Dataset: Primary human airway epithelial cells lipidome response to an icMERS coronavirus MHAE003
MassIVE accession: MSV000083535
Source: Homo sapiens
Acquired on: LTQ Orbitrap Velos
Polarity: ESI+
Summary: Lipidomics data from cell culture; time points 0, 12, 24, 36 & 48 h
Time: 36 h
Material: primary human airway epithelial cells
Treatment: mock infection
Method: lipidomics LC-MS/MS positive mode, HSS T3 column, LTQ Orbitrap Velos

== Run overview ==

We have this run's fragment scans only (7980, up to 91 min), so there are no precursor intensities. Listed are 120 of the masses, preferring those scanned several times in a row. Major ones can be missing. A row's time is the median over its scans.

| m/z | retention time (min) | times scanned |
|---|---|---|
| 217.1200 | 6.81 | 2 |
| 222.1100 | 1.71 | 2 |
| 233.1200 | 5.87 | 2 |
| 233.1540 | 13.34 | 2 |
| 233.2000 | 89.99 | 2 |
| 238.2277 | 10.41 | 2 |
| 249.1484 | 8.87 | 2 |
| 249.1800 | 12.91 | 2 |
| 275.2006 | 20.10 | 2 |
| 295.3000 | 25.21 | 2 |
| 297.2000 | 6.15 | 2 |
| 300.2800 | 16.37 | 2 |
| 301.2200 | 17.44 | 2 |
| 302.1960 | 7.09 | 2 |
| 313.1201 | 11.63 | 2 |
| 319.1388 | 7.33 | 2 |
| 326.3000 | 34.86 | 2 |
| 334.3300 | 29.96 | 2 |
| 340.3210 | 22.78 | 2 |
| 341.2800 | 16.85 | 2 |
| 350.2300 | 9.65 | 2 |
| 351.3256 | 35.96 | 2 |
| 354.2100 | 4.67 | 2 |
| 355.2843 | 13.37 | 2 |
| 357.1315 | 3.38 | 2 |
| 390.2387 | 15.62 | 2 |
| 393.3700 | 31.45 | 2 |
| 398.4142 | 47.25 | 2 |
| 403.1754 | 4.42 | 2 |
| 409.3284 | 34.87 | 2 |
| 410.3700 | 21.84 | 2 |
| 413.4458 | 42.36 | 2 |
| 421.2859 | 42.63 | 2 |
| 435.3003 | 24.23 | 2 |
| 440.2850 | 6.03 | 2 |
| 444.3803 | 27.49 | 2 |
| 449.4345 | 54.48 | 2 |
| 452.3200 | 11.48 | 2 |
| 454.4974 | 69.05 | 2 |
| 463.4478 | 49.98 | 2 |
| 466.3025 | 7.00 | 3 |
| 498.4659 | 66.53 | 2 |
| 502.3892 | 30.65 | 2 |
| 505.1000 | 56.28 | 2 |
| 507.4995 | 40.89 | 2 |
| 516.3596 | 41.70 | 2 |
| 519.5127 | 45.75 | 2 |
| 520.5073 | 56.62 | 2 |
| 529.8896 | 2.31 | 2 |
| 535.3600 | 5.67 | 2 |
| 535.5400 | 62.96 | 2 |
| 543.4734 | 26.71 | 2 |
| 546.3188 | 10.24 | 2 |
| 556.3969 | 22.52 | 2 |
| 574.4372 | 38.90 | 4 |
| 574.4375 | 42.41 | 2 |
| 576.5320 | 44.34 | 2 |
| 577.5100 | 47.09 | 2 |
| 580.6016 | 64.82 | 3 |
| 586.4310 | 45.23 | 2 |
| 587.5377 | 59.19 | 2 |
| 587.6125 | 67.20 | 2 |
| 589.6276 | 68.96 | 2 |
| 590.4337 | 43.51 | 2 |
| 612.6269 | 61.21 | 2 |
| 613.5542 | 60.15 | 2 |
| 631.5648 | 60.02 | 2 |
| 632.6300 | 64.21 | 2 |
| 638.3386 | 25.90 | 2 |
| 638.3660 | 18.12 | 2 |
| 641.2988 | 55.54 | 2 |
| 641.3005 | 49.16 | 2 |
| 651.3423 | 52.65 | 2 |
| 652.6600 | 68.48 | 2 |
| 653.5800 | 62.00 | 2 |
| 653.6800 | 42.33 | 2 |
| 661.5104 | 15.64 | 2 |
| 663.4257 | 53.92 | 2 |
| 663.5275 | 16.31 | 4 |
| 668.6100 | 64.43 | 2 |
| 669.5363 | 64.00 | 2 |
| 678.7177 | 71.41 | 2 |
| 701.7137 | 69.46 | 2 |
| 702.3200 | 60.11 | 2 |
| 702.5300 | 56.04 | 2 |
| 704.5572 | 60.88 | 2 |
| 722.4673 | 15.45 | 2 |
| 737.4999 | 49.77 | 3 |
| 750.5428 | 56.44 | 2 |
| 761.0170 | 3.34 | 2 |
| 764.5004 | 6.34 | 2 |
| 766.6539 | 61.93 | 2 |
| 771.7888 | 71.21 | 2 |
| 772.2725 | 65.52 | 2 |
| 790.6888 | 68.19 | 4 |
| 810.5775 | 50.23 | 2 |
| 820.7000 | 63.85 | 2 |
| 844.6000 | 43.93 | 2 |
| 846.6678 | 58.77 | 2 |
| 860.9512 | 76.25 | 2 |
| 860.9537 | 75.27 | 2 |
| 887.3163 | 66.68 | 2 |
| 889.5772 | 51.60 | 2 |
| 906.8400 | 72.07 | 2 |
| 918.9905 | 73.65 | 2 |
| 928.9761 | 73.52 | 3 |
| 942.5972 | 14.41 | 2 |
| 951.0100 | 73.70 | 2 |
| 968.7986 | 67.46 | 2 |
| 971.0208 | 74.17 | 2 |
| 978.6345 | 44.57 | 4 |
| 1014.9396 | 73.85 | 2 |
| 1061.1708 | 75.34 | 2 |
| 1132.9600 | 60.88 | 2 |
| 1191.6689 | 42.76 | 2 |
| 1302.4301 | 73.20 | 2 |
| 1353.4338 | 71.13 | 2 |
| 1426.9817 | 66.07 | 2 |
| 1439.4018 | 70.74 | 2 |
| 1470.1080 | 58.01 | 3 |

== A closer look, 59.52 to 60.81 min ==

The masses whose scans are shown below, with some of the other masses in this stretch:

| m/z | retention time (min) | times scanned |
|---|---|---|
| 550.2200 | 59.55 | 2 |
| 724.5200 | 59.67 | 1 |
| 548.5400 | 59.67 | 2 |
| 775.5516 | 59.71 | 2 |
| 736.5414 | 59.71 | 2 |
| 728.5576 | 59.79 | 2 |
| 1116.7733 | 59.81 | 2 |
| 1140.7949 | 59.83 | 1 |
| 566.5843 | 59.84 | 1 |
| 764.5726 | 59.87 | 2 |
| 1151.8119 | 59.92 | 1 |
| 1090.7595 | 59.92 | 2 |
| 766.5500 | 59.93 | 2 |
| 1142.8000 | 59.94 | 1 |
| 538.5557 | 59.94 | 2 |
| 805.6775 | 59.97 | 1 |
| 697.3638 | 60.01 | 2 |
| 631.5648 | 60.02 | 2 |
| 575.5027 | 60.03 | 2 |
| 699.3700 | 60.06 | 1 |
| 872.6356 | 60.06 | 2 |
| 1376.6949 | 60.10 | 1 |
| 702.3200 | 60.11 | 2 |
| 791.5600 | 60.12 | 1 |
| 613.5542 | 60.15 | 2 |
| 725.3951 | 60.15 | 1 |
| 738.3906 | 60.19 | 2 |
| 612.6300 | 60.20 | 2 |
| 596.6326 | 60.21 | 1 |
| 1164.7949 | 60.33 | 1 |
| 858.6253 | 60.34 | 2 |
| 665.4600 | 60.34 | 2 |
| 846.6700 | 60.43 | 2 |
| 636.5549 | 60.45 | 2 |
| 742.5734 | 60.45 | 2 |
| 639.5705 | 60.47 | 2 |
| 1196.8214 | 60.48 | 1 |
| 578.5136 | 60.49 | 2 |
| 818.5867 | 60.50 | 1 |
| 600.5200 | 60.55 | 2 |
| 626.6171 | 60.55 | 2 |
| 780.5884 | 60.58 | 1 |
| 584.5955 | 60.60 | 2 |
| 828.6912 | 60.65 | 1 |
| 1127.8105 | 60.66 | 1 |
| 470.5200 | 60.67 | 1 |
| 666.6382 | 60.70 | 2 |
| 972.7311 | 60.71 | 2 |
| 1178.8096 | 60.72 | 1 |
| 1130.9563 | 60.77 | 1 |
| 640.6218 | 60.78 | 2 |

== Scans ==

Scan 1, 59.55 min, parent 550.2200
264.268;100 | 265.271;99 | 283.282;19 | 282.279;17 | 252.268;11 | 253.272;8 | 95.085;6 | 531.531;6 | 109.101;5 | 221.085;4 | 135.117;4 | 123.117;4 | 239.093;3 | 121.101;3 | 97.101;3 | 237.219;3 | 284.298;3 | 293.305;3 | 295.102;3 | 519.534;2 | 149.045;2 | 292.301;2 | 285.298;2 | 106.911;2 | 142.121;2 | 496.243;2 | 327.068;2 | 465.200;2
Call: Low-mass fragments fit 109.101 C8H13+, 95.085 C7H11+.

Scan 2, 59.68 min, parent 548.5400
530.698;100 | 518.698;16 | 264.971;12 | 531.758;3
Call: The ion is C36H70NO2+. This scan alone may not settle the call. Some main peaks are unassigned, so the spectrum may be mixed.

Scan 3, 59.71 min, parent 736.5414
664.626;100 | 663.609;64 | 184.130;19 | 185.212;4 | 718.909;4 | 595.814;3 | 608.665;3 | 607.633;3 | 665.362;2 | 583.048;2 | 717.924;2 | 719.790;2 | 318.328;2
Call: Tentative composition C51H71NNaO+. This scan alone may not settle the call. Some main peaks are unassigned, so the spectrum may be mixed.

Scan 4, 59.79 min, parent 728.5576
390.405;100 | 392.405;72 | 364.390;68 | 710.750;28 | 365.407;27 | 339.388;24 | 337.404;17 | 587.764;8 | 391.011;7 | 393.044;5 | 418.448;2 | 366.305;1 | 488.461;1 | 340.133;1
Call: The ion is C41H79NO7P+. This scan alone may not settle the call. Some main peaks are unassigned, so the spectrum may be mixed.

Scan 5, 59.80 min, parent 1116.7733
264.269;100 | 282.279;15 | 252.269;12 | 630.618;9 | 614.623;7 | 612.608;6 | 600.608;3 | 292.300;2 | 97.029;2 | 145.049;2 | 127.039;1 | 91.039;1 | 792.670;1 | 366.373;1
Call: [M+H-H2O]+ of C60H111NO18; a weak lead is iGb3Cer d18:1/24:1, CCCCCCCCC=CCCCCCCCCCCCCCC(=O)NC(COC1OC(CO)C(OC2OC(CO)C(O)C(OC3OC(CO)C(O)C(O)C3O)C2O)C(O)C1O)C(O)C=CCCCCCCCCCCCCC or something close to it. Class: Sphingolipids.
Annotated peaks:
  252.269: C17H34N+
  264.269: C18H34N+
  282.279: C18H36NO+
  614.623: C42H80NO+
  630.618: C42H80NO2+

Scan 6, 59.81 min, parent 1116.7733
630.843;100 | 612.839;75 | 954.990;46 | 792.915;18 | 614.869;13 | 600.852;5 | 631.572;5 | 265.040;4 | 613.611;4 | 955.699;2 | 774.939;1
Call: Tentative composition C60H110NO17+. This scan alone may not settle the call. Some main peaks are unassigned, so the spectrum may be mixed.

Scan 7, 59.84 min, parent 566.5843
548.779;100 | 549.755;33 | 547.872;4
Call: The ion is C37H76NO2+. This scan alone may not settle the call.

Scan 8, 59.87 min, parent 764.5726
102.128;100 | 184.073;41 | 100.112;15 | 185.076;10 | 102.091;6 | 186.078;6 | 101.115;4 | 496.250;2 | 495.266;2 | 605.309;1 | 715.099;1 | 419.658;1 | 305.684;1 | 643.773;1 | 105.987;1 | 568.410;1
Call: Low-mass fragments fit 102.128 C6H16N+, 100.112 C6H14N+.

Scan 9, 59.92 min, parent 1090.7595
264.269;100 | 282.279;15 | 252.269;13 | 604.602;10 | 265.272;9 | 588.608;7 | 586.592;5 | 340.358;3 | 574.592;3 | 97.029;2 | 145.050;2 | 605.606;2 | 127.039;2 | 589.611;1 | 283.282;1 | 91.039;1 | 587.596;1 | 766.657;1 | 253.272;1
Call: [M+H-H2O]+ of C58H109NO18; a weak lead is CCCCCCCCCCCCCC=CC(O)C(COC1OC(COC2OC(CO)C(OC3OC(CO)C(O)C(O)C3O)C(O)C2O)C(O)C(O)C1O)NC(=O)CCCCCCCCCCCCCCCCCCCCC or something close to it. Class: Sphingolipids.
Candidates for C58H109NO18 [M+H-H2O]+, with the chance of each:
  CCCCCCCCCCCCCC=CC(O)C(COC1OC(CO)C(OC2OC(CO)C(OC3OC(CO)C(O)C(O)C3O)C(O)C2O)C(O)C1O)NC(=O)CCCCCCCCCCCCCCCCCCCCC (0.05)
  CCCCCCCCCCCCCC=CC(O)C(COC1OC(COC2OC(CO)C(OC3OC(CO)C(O)C(O)C3O)C(O)C2O)C(O)C(O)C1O)NC(=O)CCCCCCCCCCCCCCCCCCCCC (0.05)
  something else (0.90)
Annotated peaks:
  252.269: C17H34N+
  264.269: C18H34N+
  282.279: C18H36NO+
  604.602: C40H78NO2+

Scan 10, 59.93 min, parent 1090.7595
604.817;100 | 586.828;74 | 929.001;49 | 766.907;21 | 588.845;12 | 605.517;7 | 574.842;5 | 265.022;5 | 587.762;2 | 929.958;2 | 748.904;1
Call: The ion is C58H108NO17+. This scan alone may not settle the call. Some main peaks are unassigned, so the spectrum may be mixed.

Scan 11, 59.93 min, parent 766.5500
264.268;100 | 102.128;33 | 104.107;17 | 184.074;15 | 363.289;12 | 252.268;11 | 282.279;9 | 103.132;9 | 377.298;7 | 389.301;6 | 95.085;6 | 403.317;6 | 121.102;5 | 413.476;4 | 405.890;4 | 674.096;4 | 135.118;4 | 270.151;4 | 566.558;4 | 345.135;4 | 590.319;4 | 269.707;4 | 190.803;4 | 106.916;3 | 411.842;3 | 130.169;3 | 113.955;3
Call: Low-mass fragments fit 121.102 C9H13+, 104.107 C5H14NO+, 102.128 C6H16N+, 95.085 C7H11+.

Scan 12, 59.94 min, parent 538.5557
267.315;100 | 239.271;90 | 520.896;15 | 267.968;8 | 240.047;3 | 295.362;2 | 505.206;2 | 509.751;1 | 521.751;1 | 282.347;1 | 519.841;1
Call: The ion is C35H72NO2+. This scan alone may not settle the call. Some main peaks are unassigned, so the spectrum may be mixed.

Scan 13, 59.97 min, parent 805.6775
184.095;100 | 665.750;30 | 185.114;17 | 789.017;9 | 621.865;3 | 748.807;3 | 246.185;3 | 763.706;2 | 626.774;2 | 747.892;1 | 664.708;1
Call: Tentative composition C45H94N2O7P+. This scan alone may not settle the call.

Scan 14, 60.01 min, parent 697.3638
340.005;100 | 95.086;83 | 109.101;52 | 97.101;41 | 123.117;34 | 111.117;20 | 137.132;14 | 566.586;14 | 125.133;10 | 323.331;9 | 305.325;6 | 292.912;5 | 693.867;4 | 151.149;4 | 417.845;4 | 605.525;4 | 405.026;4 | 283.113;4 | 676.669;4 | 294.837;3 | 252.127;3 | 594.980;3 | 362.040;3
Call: Low-mass fragments fit 137.132 C10H17+, 125.133 C9H17+, 123.117 C9H15+, 111.117 C8H15+, 109.101 C8H13+, 97.101 C7H13+, 95.086 C7H11+.

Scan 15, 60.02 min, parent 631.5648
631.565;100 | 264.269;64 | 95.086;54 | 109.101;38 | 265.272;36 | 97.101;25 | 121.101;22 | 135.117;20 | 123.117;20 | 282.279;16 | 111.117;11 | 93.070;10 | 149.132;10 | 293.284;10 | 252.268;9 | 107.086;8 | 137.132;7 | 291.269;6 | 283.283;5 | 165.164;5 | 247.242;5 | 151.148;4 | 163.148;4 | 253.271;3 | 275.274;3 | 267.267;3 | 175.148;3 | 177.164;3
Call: Tentative composition C41H75O4+. This scan alone may not settle the call.
Annotated peaks:
  93.070: C7H9+
  95.086: C7H11+
  97.101: C7H13+
  107.086: C8H11+
  109.101: C8H13+
  111.117: C8H15+
  121.101: C9H13+
  123.117: C9H15+
  135.117: C10H15+
  137.132: C10H17+
  149.132: C11H17+
  151.148: C11H19+
  163.148: C12H19+
  165.164: C12H21+
  175.148: C13H19+
  177.164: C13H21+
  247.242: C18H31+
  267.267: C18H35O+
  275.274: C20H35+
  291.269: C20H35O+
  293.284: C20H37O+
  631.565: C41H75O4+ (precursor)

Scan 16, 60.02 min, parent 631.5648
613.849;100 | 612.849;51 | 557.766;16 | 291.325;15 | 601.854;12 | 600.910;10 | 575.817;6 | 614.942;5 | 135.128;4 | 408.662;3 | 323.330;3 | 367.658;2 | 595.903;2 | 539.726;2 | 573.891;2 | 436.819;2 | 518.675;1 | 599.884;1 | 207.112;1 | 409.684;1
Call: Likely inorganic or metal-containing ion.

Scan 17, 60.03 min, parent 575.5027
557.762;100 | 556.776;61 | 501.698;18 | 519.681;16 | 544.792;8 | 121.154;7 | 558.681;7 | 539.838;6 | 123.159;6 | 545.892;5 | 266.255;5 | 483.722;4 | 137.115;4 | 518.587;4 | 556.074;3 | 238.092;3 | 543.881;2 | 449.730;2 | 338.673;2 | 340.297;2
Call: Likely inorganic or metal-containing ion.

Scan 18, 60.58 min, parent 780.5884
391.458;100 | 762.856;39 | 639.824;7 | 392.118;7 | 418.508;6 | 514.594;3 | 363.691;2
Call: Tentative composition C45H83NO7P+. Some main peaks are unassigned, so the spectrum may be mixed.

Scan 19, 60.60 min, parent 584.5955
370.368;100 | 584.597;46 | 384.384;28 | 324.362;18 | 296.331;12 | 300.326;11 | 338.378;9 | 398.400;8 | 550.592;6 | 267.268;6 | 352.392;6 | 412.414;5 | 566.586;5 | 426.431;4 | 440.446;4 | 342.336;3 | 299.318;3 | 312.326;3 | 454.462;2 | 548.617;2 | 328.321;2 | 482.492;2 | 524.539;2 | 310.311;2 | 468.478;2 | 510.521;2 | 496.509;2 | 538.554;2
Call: Tentative composition C37H78NO3+.
Annotated peaks:
  267.268: C18H35O+
  296.331: C20H42N+
  300.326: C19H42NO+
  324.362: C22H46N+
  338.378: C23H48N+
  352.392: C24H50N+
  370.368: C23H48NO2+
  384.384: C24H50NO2+
  398.400: C25H52NO2+
  412.414: C26H54NO2+
  566.586: C37H76NO2+
  584.597: C37H78NO3+ (precursor)

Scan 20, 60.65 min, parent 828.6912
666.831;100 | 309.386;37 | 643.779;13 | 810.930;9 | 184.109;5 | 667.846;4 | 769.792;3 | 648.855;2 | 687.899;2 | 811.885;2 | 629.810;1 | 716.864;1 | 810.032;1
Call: The ion is C48H94NO9+. This scan alone may not settle the call. Some main peaks are unassigned, so the spectrum may be mixed.

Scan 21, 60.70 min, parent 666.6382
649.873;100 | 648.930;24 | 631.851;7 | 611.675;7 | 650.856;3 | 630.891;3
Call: The ion is C42H84NO4+. This scan alone may not settle the call. Some main peaks are unassigned, so the spectrum may be mixed.

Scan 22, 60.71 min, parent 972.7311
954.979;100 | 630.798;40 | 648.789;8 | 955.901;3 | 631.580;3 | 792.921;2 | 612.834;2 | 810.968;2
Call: Tentative composition C54H102NO13+. This scan alone may not settle the call. Some main peaks are unassigned, so the spectrum may be mixed.

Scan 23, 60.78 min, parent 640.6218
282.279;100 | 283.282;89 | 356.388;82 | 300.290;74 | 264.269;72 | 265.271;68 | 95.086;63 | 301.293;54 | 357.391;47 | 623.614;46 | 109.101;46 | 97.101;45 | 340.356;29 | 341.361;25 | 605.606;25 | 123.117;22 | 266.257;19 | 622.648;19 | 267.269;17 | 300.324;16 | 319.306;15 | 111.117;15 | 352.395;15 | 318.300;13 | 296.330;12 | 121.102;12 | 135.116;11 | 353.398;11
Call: C40H82NO4+; most likely C40H81NO4 as [M+H]+. No structure assigned.
Annotated peaks:
  95.086: C7H11+
  97.101: C7H13+
  109.101: C8H13+
  111.117: C8H15+
  121.102: C9H13+
  123.117: C9H15+
  135.116: C10H15+
  264.269: C18H34N+
  267.269: C18H35O+
  282.279: C18H36NO+
  296.330: C20H42N+
  300.290: C18H38NO2+
  318.300: C18H40NO3+
  340.356: C22H46NO+
  352.395: C24H50N+
  356.388: C23H50NO+

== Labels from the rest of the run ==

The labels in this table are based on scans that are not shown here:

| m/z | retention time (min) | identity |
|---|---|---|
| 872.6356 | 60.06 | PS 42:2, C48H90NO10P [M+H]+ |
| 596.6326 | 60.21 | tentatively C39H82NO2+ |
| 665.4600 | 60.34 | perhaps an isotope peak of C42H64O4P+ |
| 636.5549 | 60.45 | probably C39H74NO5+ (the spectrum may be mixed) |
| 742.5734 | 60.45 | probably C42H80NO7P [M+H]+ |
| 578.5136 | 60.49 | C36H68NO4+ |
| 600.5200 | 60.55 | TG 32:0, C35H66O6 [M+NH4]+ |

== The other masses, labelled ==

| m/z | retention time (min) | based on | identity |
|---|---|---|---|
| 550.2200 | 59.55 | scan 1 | unknown |
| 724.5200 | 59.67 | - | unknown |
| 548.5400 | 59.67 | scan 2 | probably C36H70NO2+ (the spectrum may be mixed) |
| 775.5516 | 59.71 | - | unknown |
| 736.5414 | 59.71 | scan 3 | tentatively C51H71NNaO+ (the spectrum may be mixed) |
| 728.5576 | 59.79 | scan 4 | probably C41H79NO7P+ (the spectrum may be mixed) |
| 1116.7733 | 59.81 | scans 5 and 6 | tentatively iGb3Cer d18:1/24:1 or an isomer, C60H111NO18 [M+H-H2O]+ |
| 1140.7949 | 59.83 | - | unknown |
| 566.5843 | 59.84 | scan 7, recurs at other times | probably C37H76NO2+ (perhaps background, or a peak's tail) |
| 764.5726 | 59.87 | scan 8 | unknown |
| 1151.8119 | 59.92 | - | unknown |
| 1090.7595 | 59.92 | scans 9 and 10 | tentatively CCCCCCCCCCCCCC=CC(O)C(COC1OC(COC2OC(CO)C(OC3OC(CO)C(O)C(O)C3O)C(O)C2O)C(O)C(O)C1O)NC(=O)CCCCCCCCCCCCCCCCCCCCC or an isomer, C58H109NO18 [M+H-H2O]+ |
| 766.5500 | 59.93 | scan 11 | unknown |
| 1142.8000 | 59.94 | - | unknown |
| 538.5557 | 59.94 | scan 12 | probably C35H72NO2+ (the spectrum may be mixed) |
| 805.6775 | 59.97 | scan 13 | tentatively C45H94N2O7P+ |
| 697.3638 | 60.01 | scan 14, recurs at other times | unknown (perhaps background, or a peak's tail) |
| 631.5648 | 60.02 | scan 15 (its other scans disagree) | tentatively C41H75O4+ |
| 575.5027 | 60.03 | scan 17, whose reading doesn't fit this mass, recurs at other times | unknown (perhaps background, or a peak's tail) |
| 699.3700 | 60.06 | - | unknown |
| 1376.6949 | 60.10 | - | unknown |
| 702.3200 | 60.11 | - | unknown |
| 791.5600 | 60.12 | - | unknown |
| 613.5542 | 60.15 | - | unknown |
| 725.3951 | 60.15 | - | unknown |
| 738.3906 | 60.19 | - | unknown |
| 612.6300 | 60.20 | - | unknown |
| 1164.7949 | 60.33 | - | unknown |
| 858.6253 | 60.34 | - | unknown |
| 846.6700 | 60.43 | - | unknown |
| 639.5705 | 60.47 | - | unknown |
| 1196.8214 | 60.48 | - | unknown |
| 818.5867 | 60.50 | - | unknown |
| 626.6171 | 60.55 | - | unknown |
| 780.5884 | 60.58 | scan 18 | tentatively C45H83NO7P+ (the spectrum may be mixed) |
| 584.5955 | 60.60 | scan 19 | tentatively C37H78NO3+ |
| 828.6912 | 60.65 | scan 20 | probably C48H94NO9+ (the spectrum may be mixed) |
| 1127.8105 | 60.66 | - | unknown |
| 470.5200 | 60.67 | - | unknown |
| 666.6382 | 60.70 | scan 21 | probably C42H84NO4+ (the spectrum may be mixed) |
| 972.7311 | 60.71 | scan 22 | tentatively C54H102NO13+ (the spectrum may be mixed) |
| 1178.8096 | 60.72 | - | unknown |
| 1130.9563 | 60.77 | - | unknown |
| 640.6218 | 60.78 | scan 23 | probably C40H81NO4 [M+H]+ |